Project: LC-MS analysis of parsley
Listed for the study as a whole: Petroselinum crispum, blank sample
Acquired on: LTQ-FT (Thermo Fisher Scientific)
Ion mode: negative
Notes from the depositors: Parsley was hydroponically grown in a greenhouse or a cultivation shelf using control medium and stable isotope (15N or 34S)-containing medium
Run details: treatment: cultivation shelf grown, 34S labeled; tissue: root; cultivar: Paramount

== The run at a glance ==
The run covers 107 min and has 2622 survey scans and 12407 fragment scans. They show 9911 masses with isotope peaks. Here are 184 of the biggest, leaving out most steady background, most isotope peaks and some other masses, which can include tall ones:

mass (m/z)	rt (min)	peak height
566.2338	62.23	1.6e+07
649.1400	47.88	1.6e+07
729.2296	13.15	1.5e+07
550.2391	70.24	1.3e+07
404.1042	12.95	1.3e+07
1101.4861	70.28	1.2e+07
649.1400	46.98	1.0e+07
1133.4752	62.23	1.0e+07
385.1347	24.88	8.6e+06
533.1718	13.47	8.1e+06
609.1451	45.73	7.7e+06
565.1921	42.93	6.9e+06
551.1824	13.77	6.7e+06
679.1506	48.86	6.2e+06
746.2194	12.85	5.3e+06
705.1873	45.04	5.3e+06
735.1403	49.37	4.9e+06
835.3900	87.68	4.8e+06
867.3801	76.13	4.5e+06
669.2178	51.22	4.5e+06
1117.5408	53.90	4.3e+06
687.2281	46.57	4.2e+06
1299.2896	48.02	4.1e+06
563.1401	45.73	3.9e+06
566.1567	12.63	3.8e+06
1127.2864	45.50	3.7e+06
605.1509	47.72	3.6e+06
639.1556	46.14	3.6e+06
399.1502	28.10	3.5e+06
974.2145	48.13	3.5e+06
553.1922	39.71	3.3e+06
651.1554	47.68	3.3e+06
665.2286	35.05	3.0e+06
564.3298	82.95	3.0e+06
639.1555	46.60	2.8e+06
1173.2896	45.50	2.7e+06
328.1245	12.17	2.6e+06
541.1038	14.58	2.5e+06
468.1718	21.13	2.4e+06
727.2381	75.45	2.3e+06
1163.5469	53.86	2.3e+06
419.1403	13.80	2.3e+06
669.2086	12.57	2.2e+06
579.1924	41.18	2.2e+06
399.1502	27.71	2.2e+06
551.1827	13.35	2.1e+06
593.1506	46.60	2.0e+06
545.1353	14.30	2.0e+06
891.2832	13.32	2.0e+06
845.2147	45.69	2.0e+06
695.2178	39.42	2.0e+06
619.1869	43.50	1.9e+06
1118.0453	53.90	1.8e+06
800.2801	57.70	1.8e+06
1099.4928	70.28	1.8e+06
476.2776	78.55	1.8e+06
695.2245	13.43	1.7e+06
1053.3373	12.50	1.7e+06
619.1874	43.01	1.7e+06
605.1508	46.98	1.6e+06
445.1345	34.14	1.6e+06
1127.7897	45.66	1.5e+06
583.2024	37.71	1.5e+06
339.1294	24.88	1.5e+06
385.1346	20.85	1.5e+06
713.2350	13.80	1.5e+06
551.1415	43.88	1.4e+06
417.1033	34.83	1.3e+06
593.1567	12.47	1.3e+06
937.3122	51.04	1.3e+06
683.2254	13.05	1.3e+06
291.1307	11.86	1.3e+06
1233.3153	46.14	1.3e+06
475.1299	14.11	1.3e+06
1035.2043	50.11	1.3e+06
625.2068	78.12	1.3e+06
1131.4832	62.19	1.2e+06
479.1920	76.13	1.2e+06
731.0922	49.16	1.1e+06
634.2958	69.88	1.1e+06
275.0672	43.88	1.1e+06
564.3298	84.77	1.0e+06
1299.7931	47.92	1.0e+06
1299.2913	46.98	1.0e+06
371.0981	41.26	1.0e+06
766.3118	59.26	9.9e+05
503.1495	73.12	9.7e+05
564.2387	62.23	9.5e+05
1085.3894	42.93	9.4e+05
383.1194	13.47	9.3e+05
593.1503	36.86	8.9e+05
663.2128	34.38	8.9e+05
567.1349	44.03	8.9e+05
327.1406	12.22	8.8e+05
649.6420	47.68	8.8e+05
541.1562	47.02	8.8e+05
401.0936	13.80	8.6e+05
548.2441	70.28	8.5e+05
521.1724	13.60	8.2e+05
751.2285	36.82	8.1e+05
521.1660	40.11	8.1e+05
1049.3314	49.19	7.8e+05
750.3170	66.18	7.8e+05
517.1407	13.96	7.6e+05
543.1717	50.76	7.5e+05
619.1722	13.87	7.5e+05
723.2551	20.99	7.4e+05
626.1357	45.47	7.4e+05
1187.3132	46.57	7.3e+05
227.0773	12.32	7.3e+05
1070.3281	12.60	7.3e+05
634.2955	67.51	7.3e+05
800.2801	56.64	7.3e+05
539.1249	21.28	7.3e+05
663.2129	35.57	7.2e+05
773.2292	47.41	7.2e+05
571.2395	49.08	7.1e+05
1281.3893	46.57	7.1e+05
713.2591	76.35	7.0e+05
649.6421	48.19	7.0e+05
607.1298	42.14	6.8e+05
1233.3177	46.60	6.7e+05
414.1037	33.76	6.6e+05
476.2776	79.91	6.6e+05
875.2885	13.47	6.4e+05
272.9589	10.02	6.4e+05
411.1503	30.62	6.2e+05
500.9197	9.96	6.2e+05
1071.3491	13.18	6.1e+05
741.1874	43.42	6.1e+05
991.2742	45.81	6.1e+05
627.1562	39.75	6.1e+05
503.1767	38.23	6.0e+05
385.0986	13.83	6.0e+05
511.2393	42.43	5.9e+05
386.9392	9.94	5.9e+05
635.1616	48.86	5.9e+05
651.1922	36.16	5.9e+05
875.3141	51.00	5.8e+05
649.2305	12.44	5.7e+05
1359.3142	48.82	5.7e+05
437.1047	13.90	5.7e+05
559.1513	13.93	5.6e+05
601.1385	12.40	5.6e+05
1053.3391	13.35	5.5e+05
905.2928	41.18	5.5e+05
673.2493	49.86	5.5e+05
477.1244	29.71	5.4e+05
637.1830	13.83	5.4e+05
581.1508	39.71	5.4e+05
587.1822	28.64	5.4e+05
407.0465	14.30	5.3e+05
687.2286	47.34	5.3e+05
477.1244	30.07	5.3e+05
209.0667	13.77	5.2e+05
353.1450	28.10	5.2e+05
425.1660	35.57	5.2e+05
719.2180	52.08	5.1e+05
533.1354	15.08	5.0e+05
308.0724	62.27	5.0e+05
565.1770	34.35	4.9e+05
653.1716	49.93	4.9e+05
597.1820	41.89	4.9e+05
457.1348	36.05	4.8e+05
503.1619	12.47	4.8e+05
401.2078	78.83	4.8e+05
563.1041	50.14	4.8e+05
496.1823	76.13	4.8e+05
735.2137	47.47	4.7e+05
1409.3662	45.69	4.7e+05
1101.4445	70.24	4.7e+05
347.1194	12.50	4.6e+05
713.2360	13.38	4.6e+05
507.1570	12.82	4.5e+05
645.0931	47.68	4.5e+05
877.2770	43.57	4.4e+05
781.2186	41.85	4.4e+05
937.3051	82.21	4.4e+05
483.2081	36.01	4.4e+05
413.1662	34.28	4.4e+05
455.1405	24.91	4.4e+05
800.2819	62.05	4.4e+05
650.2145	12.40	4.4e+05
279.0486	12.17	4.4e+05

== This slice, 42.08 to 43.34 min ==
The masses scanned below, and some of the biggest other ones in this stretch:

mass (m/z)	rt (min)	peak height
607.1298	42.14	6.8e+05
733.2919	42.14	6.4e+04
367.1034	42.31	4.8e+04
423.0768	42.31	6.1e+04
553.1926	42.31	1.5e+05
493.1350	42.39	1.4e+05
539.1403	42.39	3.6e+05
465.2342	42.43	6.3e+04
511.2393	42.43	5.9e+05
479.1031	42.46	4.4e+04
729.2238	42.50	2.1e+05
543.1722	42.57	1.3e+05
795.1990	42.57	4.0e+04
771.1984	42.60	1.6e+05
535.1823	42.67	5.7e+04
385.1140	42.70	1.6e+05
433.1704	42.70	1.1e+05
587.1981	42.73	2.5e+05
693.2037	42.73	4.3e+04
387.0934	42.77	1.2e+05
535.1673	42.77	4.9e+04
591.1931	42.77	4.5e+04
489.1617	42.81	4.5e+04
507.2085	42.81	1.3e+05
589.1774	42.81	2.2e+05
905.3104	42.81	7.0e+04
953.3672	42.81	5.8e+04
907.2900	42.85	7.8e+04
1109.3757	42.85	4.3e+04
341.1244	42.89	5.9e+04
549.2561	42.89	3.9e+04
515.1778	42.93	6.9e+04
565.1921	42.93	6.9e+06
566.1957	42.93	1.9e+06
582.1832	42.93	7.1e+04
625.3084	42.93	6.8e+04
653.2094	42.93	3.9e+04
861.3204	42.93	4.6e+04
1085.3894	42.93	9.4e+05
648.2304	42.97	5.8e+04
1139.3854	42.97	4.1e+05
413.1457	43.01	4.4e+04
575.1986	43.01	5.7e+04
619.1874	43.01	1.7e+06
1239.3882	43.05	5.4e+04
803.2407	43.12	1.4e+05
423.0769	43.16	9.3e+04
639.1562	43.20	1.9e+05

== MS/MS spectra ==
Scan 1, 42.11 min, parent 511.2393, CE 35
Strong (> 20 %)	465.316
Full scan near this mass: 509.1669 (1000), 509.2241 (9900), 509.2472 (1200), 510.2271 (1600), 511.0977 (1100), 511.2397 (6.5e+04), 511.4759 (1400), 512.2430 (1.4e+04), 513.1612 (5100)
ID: Ion formula C22H39O13-; adduct and structure open. This scan alone may not settle the call. Some main peaks are unassigned, so the spectrum may be mixed.

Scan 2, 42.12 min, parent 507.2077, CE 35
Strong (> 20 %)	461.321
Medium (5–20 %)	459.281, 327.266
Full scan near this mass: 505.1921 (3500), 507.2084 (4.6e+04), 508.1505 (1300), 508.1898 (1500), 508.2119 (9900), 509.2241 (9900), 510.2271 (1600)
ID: Ion formula C22H35O13-; adduct and structure open. This scan alone may not settle the call. Some main peaks are unassigned, so the spectrum may be mixed.

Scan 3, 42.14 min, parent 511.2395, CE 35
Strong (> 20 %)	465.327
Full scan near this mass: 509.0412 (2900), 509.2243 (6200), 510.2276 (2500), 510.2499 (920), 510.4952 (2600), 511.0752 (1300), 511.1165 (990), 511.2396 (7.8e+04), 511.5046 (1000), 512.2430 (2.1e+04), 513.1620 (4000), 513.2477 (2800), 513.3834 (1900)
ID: Ion formula C22H39O13-; adduct and structure open. This scan alone may not settle the call. Some main peaks are unassigned, so the spectrum may be mixed.

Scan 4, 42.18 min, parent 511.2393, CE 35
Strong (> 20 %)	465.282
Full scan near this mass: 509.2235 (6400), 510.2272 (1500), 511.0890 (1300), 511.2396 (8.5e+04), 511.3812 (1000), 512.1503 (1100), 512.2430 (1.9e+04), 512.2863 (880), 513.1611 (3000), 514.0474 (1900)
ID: Ion formula C22H39O13-; adduct and structure open. This scan alone may not settle the call. Some main peaks are unassigned, so the spectrum may be mixed.

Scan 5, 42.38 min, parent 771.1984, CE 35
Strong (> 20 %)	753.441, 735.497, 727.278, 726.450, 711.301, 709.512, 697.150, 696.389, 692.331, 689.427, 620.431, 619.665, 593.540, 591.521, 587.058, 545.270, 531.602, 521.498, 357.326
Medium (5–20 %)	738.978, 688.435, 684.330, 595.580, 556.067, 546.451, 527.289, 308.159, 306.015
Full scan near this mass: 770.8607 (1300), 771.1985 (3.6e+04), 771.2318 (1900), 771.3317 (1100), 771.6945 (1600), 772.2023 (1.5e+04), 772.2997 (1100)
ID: Tentative composition C33H39O21-. Some main peaks are unassigned, so the spectrum may be mixed.

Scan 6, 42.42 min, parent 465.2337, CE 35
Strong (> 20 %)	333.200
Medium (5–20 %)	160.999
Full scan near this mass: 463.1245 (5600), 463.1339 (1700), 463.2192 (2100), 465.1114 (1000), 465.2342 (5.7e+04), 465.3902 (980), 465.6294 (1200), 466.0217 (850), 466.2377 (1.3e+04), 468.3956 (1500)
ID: Tentative composition C21H37O11-. Another ion of the same compound would help confirm this. Some main peaks are unassigned, so the spectrum may be mixed.

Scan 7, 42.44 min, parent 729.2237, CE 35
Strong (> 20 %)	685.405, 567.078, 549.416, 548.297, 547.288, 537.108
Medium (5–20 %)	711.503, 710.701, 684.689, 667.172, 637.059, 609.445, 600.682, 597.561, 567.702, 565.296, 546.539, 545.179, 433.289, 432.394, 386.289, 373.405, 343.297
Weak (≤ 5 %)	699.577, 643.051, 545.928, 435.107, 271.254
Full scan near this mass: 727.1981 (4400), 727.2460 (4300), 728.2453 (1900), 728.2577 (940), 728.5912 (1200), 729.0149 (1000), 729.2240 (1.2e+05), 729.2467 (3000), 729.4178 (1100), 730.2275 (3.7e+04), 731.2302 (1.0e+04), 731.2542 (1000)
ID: Tentative composition C32H41O19-. This scan alone may not settle the call. Some main peaks are unassigned, so the spectrum may be mixed.

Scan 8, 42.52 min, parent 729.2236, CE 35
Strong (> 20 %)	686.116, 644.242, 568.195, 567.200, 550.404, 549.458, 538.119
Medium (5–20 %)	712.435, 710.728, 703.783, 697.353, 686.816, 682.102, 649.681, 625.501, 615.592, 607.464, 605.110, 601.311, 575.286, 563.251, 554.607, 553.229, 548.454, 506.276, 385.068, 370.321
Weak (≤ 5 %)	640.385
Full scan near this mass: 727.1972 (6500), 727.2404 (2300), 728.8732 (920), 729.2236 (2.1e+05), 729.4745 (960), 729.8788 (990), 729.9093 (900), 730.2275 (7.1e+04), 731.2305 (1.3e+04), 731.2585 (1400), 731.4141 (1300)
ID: Tentative composition C32H41O19-. Some main peaks are unassigned, so the spectrum may be mixed.

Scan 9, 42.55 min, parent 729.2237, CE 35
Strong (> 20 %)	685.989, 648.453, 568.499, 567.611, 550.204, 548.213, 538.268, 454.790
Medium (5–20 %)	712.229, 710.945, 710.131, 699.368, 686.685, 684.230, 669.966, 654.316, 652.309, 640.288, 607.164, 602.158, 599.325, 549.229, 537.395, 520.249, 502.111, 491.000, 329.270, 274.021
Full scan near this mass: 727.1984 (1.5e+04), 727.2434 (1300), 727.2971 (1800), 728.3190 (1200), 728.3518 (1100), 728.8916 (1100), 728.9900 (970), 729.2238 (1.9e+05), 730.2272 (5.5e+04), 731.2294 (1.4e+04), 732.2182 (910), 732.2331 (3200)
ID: Tentative composition C32H41O19-. This scan alone may not settle the call. Some main peaks are unassigned, so the spectrum may be mixed.

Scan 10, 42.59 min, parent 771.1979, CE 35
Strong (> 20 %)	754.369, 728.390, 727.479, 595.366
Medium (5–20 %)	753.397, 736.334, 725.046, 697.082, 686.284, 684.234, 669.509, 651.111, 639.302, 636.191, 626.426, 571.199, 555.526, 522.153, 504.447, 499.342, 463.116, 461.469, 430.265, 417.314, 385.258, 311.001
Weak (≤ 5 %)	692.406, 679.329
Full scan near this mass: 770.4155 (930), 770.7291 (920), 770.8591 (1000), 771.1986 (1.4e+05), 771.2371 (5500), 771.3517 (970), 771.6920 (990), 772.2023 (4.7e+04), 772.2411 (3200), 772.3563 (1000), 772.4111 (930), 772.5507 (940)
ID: Tentative composition C33H39O21-. Some main peaks are unassigned, so the spectrum may be mixed.

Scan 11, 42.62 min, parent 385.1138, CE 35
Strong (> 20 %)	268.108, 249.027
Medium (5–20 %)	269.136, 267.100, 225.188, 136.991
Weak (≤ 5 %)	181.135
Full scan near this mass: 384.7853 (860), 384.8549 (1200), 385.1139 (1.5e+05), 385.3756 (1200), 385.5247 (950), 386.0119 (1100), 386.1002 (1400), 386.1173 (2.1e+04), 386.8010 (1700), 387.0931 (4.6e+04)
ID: Tentative formulas, best first: C11H22N4O9P- 0.08.

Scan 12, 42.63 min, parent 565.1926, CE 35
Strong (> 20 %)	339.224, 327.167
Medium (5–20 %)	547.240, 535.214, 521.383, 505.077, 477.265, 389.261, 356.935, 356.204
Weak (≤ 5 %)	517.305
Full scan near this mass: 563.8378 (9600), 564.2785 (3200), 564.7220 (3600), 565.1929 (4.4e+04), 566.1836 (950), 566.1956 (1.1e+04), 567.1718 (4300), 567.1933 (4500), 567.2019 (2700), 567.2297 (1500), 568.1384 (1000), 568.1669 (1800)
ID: Tentative composition C27H33O13-. This scan alone may not settle the call. Some main peaks are unassigned, so the spectrum may be mixed.

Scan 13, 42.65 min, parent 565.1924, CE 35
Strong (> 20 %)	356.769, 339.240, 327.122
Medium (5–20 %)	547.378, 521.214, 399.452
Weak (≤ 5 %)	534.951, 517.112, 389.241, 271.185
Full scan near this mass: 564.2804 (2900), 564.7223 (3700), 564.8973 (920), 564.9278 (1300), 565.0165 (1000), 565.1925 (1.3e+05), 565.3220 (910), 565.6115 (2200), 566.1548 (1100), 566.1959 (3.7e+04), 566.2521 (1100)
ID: Tentative composition C27H33O13-. Some main peaks are unassigned, so the spectrum may be mixed.

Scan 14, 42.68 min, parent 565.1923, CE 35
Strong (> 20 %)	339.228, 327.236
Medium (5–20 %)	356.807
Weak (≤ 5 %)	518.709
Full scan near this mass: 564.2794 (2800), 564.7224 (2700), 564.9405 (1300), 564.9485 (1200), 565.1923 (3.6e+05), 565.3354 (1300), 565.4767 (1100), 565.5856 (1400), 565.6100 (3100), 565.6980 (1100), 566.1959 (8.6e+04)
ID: Tentative composition C27H33O13-. This scan alone may not settle the call. Some main peaks are unassigned, so the spectrum may be mixed.

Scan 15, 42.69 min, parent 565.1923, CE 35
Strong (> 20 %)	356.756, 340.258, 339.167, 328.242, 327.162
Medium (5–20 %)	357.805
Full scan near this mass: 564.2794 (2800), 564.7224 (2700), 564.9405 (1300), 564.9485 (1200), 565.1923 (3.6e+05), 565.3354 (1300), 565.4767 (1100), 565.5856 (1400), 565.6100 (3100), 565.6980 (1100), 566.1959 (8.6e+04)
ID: Tentative composition C27H33O13-. This scan alone may not settle the call.

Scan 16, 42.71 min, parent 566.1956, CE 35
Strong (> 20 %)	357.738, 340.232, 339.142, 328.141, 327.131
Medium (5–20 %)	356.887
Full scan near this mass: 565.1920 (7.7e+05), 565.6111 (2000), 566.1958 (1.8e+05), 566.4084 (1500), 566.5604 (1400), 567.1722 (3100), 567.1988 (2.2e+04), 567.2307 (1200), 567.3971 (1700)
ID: Tentative composition C27H33O13-. The selected precursor is its M+1 isotope peak.

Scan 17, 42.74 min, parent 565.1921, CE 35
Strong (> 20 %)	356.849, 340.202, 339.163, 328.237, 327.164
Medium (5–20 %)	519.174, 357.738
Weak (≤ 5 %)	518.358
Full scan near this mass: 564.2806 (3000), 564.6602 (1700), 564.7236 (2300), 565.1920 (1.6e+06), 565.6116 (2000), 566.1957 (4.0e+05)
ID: Ion formula C27H33O13-; adduct and structure open. This scan alone may not settle the call.

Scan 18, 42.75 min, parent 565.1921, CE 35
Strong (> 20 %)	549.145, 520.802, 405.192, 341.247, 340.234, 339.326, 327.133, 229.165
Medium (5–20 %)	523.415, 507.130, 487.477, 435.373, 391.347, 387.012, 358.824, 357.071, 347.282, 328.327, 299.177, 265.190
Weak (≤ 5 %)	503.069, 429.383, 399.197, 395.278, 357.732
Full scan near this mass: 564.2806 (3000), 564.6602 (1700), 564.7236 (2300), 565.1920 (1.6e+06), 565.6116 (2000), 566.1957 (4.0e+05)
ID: Ion formula C27H33O13-; adduct and structure open. This scan alone may not settle the call. Some main peaks are unassigned, so the spectrum may be mixed.

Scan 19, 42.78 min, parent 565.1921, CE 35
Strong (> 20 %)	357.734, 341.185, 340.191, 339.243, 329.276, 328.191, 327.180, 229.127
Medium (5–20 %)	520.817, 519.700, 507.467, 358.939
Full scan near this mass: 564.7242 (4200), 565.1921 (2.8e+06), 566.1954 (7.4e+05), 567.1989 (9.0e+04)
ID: Ion formula C27H33O13-; adduct and structure open. This scan alone may not settle the call.

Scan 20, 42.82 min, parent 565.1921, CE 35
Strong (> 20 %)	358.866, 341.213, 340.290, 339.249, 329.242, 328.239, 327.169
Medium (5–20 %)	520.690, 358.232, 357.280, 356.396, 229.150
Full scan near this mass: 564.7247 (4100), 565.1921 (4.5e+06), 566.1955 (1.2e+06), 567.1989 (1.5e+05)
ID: Ion formula C27H33O13-; adduct and structure open. This scan alone may not settle the call. Some main peaks are unassigned, so the spectrum may be mixed.

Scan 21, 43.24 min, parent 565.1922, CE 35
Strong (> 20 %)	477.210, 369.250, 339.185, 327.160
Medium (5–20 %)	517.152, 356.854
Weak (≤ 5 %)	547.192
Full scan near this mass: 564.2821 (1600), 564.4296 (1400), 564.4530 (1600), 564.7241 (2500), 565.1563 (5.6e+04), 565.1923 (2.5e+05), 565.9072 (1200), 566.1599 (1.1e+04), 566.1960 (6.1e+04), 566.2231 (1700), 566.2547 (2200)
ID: Tentative composition C27H33O13-. This scan alone may not settle the call.

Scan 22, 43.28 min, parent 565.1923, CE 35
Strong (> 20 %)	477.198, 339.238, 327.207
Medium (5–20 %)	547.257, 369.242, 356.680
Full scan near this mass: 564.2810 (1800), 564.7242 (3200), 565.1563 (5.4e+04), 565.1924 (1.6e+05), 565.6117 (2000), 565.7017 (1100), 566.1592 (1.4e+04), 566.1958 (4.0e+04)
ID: Tentative composition C27H33O13-. This scan alone may not settle the call.

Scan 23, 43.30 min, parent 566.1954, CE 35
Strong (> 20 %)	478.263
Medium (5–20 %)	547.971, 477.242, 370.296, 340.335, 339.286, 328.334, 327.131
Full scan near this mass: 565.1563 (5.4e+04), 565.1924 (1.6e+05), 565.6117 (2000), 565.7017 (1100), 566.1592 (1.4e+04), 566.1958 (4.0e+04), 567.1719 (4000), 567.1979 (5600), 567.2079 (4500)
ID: Tentative composition C27H33O13-. The selected precursor is its M+1 isotope peak.

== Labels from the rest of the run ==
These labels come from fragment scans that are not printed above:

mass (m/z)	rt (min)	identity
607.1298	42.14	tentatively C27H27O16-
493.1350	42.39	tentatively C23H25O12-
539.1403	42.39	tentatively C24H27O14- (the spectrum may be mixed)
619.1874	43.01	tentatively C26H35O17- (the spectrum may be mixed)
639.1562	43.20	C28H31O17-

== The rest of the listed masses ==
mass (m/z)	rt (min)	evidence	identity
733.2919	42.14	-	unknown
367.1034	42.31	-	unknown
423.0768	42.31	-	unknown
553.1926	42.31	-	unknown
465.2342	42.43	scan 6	tentatively C21H37O11- (the spectrum may be mixed)
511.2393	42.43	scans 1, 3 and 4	probably C22H39O13- (the spectrum may be mixed)
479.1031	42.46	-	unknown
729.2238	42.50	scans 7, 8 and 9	tentatively C32H41O19- (the spectrum may be mixed)
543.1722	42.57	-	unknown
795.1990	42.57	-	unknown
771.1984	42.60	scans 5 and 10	tentatively C33H39O21- (the spectrum may be mixed)
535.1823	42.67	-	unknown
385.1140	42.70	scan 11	unknown
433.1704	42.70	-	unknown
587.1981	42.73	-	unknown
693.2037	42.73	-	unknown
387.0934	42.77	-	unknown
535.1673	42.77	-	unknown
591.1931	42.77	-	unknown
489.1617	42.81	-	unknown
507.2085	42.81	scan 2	probably C22H35O13- (the spectrum may be mixed)
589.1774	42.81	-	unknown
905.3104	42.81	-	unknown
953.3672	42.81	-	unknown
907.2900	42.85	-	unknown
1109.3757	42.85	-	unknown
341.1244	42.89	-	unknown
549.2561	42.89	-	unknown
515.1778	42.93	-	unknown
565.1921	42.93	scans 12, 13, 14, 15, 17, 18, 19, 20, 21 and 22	tentatively C27H33O13- (the spectrum may be mixed)
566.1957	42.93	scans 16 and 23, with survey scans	probably an isotope peak of 565.1921
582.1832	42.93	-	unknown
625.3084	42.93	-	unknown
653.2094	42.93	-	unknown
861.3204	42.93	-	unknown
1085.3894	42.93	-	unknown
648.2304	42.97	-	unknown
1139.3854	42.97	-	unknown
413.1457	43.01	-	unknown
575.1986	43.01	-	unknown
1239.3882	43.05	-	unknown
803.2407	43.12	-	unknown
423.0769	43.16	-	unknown